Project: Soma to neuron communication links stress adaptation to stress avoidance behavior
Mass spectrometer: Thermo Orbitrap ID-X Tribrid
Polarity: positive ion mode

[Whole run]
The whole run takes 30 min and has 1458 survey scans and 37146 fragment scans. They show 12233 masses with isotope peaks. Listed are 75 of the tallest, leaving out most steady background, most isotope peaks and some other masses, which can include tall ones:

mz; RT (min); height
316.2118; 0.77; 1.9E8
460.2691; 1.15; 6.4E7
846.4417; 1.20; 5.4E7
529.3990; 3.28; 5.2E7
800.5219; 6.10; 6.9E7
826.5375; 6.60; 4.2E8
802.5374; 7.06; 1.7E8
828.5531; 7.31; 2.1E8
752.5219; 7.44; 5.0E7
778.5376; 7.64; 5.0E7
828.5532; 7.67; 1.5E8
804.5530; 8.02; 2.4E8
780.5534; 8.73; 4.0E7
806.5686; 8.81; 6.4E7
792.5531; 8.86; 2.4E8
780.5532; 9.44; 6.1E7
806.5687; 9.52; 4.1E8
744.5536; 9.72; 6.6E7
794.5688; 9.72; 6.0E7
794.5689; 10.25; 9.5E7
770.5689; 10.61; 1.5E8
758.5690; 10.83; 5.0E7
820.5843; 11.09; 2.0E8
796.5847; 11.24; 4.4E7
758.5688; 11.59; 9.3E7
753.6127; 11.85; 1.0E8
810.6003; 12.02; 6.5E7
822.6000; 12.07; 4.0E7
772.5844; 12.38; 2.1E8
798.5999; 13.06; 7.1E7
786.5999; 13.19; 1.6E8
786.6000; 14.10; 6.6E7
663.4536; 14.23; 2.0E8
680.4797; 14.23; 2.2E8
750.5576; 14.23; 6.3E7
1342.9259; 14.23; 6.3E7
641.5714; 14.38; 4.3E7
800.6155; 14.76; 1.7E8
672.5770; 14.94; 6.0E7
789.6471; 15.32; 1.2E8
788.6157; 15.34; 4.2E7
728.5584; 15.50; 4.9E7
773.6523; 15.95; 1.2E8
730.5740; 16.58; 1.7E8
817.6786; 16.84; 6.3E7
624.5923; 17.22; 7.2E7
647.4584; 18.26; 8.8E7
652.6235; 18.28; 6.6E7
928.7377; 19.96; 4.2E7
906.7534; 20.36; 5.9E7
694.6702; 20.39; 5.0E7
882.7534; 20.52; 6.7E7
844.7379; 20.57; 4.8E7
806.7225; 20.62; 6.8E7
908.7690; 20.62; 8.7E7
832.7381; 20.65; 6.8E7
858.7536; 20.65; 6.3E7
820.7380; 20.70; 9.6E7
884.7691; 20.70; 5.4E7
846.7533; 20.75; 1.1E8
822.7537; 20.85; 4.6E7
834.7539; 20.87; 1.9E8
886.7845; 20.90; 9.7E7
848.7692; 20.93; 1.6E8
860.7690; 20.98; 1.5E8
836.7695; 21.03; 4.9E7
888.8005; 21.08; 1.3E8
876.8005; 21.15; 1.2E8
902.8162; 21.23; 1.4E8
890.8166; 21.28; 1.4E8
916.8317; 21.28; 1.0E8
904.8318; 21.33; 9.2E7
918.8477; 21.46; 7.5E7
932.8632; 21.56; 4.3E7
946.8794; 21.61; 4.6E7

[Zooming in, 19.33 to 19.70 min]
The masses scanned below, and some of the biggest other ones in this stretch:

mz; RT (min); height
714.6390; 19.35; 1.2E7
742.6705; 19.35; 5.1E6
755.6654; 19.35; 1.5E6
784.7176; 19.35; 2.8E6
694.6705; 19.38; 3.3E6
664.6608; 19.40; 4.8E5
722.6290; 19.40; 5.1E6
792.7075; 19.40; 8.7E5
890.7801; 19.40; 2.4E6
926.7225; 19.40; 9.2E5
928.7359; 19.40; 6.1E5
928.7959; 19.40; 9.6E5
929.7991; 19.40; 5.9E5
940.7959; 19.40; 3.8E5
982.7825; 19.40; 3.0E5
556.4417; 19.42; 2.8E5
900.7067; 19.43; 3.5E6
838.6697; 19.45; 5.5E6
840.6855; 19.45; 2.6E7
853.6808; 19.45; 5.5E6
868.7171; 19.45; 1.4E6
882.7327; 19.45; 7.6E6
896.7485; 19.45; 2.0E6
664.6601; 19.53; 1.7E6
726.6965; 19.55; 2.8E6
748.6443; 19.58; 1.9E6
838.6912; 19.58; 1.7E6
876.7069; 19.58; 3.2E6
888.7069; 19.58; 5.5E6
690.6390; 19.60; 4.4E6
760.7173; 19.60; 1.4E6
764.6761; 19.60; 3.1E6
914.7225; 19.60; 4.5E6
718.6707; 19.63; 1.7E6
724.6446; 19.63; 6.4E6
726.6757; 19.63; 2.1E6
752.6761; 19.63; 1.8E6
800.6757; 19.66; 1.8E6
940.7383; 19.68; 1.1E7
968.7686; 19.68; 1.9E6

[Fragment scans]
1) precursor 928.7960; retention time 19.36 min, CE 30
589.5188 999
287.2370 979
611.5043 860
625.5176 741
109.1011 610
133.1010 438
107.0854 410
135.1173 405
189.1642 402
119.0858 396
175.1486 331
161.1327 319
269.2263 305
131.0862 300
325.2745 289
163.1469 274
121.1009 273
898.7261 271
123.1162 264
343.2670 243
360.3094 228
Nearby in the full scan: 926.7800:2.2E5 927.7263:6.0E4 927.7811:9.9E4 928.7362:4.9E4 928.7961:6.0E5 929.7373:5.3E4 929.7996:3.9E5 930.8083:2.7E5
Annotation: The ion is C58H106NO7+. Confidence 0.98. Likely class: Glycerolipids.
Annotated peaks:
  m/z 107.0854 C8H11+
  m/z 109.1011 C8H13+
  m/z 119.0858 C9H11+
  m/z 121.1009 C9H13+
  m/z 123.1162 C9H15+
  m/z 131.0862 C10H11+
  m/z 133.1010 C10H13+
  m/z 135.1173 C10H15+
  m/z 161.1327 C12H17+
  m/z 163.1469 C12H19+
  m/z 175.1486 C13H19+
  m/z 189.1642 C14H21+
  m/z 269.2263 C20H29+
  m/z 287.2370 C20H31O+
  m/z 360.3094 C20H42NO4+
  m/z 589.5188 C38H69O4+
  m/z 625.5176 C41H69O4+

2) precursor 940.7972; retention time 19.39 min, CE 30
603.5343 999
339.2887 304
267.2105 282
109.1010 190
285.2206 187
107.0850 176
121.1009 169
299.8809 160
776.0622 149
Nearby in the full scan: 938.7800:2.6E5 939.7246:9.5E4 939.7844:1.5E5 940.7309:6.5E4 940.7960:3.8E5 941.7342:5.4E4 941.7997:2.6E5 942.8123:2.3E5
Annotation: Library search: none. No confident formula. By mass alone: 121.1009 C9H13+, 109.1010 C8H13+, 107.0850 C8H11+.

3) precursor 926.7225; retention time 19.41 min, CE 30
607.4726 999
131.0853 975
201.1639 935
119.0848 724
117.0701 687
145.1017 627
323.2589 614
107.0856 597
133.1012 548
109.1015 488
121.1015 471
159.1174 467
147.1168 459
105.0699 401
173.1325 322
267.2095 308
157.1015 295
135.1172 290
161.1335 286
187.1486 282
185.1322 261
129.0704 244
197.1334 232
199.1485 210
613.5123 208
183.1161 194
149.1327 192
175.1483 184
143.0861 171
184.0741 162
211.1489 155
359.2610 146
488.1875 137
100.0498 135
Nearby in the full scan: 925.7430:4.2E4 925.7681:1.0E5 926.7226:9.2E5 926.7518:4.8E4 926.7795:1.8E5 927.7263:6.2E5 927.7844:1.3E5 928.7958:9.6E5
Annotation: Likely formula C60H92O6 ([M+NH4]+, ion C60H96NO6+). Confidence 0.98. Likely class: Glycerolipids.
Annotated peaks:
  m/z 105.0699 C8H9+
  m/z 107.0856 C8H11+
  m/z 109.1015 C8H13+
  m/z 117.0701 C9H9+
  m/z 119.0848 C9H11+
  m/z 121.1015 C9H13+
  m/z 129.0704 C10H9+
  m/z 131.0853 C10H11+
  m/z 133.1012 C10H13+
  m/z 135.1172 C10H15+
  m/z 143.0861 C11H11+
  m/z 145.1017 C11H13+
  m/z 147.1168 C11H15+
  m/z 149.1327 C11H17+
  m/z 157.1015 C12H13+
  m/z 159.1174 C12H15+
  m/z 173.1325 C13H17+
  m/z 175.1483 C13H19+
  m/z 183.1161 C14H15+
  m/z 185.1322 C14H17+
  m/z 187.1486 C14H19+
  m/z 199.1485 C15H19+
  m/z 201.1639 C15H21+
  m/z 267.2095 C20H27+
  m/z 359.2610 C26H33N+•
  m/z 607.4726 C40H63O4+

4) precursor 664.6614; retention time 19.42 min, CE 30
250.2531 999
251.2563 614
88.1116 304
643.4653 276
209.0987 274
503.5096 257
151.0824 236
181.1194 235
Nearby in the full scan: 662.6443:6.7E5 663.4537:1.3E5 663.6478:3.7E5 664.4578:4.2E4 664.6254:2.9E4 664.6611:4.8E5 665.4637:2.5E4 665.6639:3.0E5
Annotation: The ion is C43H86NO3+. This scan alone may not settle the call. Much of the strong signal is not assigned to this ion.

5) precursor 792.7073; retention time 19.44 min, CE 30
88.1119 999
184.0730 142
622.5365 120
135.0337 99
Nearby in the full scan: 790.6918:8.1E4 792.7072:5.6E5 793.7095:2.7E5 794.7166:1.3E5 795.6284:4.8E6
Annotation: Tentative composition C49H94NO6+. Confidence 0.85.
Annotated peaks:
  m/z 88.1119 C5H14N+

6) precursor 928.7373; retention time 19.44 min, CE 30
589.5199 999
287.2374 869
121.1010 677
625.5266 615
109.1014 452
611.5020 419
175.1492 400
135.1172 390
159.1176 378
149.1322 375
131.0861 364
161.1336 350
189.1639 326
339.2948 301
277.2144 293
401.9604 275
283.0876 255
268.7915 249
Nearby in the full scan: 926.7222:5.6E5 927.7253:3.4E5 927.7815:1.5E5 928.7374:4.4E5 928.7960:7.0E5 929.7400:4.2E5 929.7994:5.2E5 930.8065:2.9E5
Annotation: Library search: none. No confident formula. By mass alone: 149.1322 C11H17+, 121.1010 C9H13+, 109.1014 C8H13+. The spectrum may be mixed.

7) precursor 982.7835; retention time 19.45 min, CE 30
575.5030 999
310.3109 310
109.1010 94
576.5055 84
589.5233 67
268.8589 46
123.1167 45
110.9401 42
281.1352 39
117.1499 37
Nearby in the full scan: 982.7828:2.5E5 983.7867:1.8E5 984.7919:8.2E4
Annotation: The ion is C57H109NO9P+. Confidence 0.94. Likely class: Glycerophospholipids.
Annotated peaks:
  m/z 109.1010 C8H13+
  m/z 123.1167 C9H15+
  m/z 575.5030 C37H67O4+

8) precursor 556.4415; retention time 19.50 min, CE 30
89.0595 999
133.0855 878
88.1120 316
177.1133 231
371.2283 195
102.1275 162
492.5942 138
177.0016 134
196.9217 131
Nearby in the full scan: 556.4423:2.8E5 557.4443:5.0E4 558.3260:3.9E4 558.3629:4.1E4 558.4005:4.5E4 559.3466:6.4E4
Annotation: The ion is C28H62NO9+. Confidence 1.00. Likely class: Organooxygen compounds.
Annotated peaks:
  m/z 89.0595 C4H9O2+
  m/z 133.0855 C6H13O3+

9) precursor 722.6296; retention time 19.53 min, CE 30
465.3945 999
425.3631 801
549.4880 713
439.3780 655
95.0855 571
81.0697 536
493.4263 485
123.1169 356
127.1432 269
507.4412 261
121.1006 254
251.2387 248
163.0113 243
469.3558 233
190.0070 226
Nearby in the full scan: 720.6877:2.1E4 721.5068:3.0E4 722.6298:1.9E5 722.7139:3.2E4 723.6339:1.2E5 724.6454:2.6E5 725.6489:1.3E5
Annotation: The ion is C44H84NO6+. Confidence 0.93. Likely class: Glycerolipids.
Annotated peaks:
  m/z 81.0697 C6H9+
  m/z 95.0855 C7H11+
  m/z 121.1006 C9H13+
  m/z 123.1169 C9H15+
  m/z 439.3780 C27H51O4+
  m/z 507.4412 C32H59O4+
  m/z 549.4880 C35H65O4+ (loss of C9H19NO2)

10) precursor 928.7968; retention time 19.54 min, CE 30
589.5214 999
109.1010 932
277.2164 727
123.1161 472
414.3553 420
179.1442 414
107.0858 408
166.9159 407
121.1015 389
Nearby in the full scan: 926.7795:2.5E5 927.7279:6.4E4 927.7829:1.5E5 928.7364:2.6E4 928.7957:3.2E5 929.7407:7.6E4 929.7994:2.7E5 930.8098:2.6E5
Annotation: Tentative composition C58H106NO7+. This scan alone may not settle the call. Confidence 0.70.
Ranked candidates for C58H102O7 [M+NH4]+:
  7% CCCCCCCCCCC=CCCCCCCCCCCCC(=O)OCC1OC(OC2CCC3(C)C(=CCC4C3CCC3(C)C(C(C)CCC(C)C(C)C)CCC43)C2)C(O)C(O)C1O
  4% CCCCCCCCCCCCCCCCCCCCCCCC(=O)OCC1OC(OC2CCC3(C)C(=CCC4C3CCC3(C)C(C(C)C=CC(C)C(C)C)CCC43)C2)C(O)C(O)C1O
  3% CCCCCCCCCCCCCCCCCCCCCCC(=O)OCC1OC(OC2CCC3(C)C(=CCC4C3CCC3(C)C(C(C)C=CC(CC)C(C)C)CCC43)C2)C(O)C(O)C1O
  86% not listed
Annotated peaks:
  m/z 107.0858 C8H11+
  m/z 109.1010 C8H13+
  m/z 121.1015 C9H13+
  m/z 123.1161 C9H15+
  m/z 277.2164 C18H29O2+

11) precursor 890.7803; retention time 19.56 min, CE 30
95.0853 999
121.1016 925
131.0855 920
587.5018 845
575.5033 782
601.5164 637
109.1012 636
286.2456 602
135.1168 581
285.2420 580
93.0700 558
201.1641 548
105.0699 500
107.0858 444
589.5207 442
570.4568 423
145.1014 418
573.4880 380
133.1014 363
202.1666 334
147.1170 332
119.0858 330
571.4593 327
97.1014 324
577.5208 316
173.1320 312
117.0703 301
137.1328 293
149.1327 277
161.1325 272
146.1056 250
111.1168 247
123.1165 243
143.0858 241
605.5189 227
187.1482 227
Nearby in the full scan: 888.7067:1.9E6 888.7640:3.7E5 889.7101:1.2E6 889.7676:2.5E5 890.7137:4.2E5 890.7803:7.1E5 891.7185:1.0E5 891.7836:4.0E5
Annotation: Tentative composition C55H104NO7+. Confidence 0.54.
Annotated peaks:
  m/z 93.0700 C7H9+
  m/z 95.0853 C7H11+
  m/z 97.1014 C7H13+
  m/z 105.0699 C8H9+
  m/z 107.0858 C8H11+
  m/z 109.1012 C8H13+
  m/z 111.1168 C8H15+
  m/z 117.0703 C9H9+
  m/z 119.0858 C9H11+
  m/z 121.1016 C9H13+
  m/z 123.1165 C9H15+
  m/z 131.0855 C10H11+
  m/z 133.1014 C10H13+
  m/z 135.1168 C10H15+
  m/z 137.1328 C10H17+
  m/z 143.0858 C11H11+
  m/z 145.1014 C11H13+
  m/z 147.1170 C11H15+
  m/z 149.1327 C11H17+
  m/z 161.1325 C12H17+
  m/z 173.1320 C13H17+
  m/z 187.1482 C14H19+
  m/z 201.1641 C15H21+
  m/z 285.2420 C17H33O3+
  m/z 573.4880 C37H65O4+
  m/z 575.5033 C37H67O4+
  m/z 587.5018 C38H67O4+
  m/z 601.5164 C39H69O4+

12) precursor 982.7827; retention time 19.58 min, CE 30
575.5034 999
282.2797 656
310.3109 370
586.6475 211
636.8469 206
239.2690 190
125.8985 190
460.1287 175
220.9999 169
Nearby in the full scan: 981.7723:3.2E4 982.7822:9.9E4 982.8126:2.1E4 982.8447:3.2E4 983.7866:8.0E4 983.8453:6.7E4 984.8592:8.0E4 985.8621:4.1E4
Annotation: Tentative composition C57H109NO9P+.

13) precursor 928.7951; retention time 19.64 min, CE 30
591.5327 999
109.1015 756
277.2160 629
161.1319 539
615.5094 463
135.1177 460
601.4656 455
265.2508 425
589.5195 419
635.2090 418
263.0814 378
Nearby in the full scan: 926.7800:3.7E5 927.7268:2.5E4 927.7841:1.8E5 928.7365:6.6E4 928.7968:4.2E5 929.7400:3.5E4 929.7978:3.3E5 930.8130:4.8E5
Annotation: Tentative composition C58H106NO7+. This scan alone may not settle the call. Confidence 0.70.
Ranked candidates for C58H102O7 [M+NH4]+:
  7% CCCCCCCCCCC=CCCCCCCCCCCCC(=O)OCC1OC(OC2CCC3(C)C(=CCC4C3CCC3(C)C(C(C)CCC(C)C(C)C)CCC43)C2)C(O)C(O)C1O
  4% CCCCCCCCCCCCCCCCCCCCCCCC(=O)OCC1OC(OC2CCC3(C)C(=CCC4C3CCC3(C)C(C(C)C=CC(C)C(C)C)CCC43)C2)C(O)C(O)C1O
  3% CCCCCCCCCCCCCCCCCCCCCCC(=O)OCC1OC(OC2CCC3(C)C(=CCC4C3CCC3(C)C(C(C)C=CC(CC)C(C)C)CCC43)C2)C(O)C(O)C1O
  86% not listed
Annotated peaks:
  m/z 109.1015 C8H13+
  m/z 161.1319 C12H17+
  m/z 277.2160 C18H29O2+
  m/z 589.5195 C38H69O4+
  m/z 591.5327 C38H71O4+

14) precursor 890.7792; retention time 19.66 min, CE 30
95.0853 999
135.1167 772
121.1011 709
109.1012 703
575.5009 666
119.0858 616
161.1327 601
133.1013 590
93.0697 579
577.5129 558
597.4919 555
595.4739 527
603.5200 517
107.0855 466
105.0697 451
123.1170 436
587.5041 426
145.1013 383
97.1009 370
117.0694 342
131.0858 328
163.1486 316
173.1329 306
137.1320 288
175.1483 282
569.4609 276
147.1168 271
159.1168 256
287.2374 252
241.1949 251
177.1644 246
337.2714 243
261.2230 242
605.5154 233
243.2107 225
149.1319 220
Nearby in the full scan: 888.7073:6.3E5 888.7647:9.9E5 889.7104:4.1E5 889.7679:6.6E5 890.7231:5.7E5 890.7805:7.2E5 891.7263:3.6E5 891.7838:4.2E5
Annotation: The ion is C55H104NO7+. Confidence 0.92. Likely class: Glycerolipids. This scan alone may not settle the call.
Annotated peaks:
  m/z 93.0697 C7H9+
  m/z 95.0853 C7H11+
  m/z 97.1009 C7H13+
  m/z 105.0697 C8H9+
  m/z 107.0855 C8H11+
  m/z 109.1012 C8H13+
  m/z 117.0694 C9H9+
  m/z 119.0858 C9H11+
  m/z 121.1011 C9H13+
  m/z 123.1170 C9H15+
  m/z 131.0858 C10H11+
  m/z 133.1013 C10H13+
  m/z 135.1167 C10H15+
  m/z 137.1320 C10H17+
  m/z 145.1013 C11H13+
  m/z 147.1168 C11H15+
  m/z 149.1319 C11H17+
  m/z 159.1168 C12H15+
  m/z 161.1327 C12H17+
  m/z 163.1486 C12H19+
  m/z 173.1329 C13H17+
  m/z 175.1483 C13H19+
  m/z 177.1644 C13H21+
  m/z 241.1949 C18H25+
  m/z 243.2107 C18H27+
  m/z 575.5009 C37H67O4+
  m/z 603.5200 C38H69NO4+•

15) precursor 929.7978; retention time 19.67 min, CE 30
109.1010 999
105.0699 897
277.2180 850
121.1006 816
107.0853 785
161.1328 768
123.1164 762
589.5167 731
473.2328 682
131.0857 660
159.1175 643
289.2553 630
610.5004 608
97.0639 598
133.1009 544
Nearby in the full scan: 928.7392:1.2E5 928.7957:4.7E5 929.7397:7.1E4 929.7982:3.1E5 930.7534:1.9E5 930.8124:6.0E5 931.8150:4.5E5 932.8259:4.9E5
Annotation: Tentative composition C58H106NO7+. The selected precursor is its M+1 isotope peak. Confidence 0.64.

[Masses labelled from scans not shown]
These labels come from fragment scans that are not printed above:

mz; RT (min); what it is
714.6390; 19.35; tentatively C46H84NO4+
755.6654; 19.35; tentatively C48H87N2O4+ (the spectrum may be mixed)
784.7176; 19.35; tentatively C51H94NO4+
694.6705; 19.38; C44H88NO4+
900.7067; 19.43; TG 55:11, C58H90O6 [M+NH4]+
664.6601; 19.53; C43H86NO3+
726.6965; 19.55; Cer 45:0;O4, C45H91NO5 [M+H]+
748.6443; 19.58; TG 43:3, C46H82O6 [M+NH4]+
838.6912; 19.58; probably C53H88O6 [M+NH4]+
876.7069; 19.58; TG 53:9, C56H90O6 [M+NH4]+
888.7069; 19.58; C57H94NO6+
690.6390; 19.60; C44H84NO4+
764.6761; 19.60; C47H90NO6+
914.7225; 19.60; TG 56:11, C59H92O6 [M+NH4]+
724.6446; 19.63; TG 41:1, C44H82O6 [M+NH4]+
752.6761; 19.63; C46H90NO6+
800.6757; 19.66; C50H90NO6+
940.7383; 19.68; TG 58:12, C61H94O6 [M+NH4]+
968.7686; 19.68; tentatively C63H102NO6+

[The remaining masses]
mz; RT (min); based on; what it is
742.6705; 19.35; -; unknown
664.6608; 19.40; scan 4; probably C43H86NO3+ (the spectrum may be mixed)
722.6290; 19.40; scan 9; C44H84NO6+
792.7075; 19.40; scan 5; tentatively C49H94NO6+
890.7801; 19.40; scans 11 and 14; tentatively C55H104NO7+
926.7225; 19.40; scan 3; probably C60H92O6 [M+NH4]+
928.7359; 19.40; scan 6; unknown
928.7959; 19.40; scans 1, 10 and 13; C58H106NO7+
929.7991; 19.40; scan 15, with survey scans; probably an isotope peak of 928.7959
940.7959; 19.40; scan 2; unknown
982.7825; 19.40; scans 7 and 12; C57H109NO9P+
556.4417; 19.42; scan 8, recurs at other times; C28H62NO9+ (perhaps background, or a peak's tail)
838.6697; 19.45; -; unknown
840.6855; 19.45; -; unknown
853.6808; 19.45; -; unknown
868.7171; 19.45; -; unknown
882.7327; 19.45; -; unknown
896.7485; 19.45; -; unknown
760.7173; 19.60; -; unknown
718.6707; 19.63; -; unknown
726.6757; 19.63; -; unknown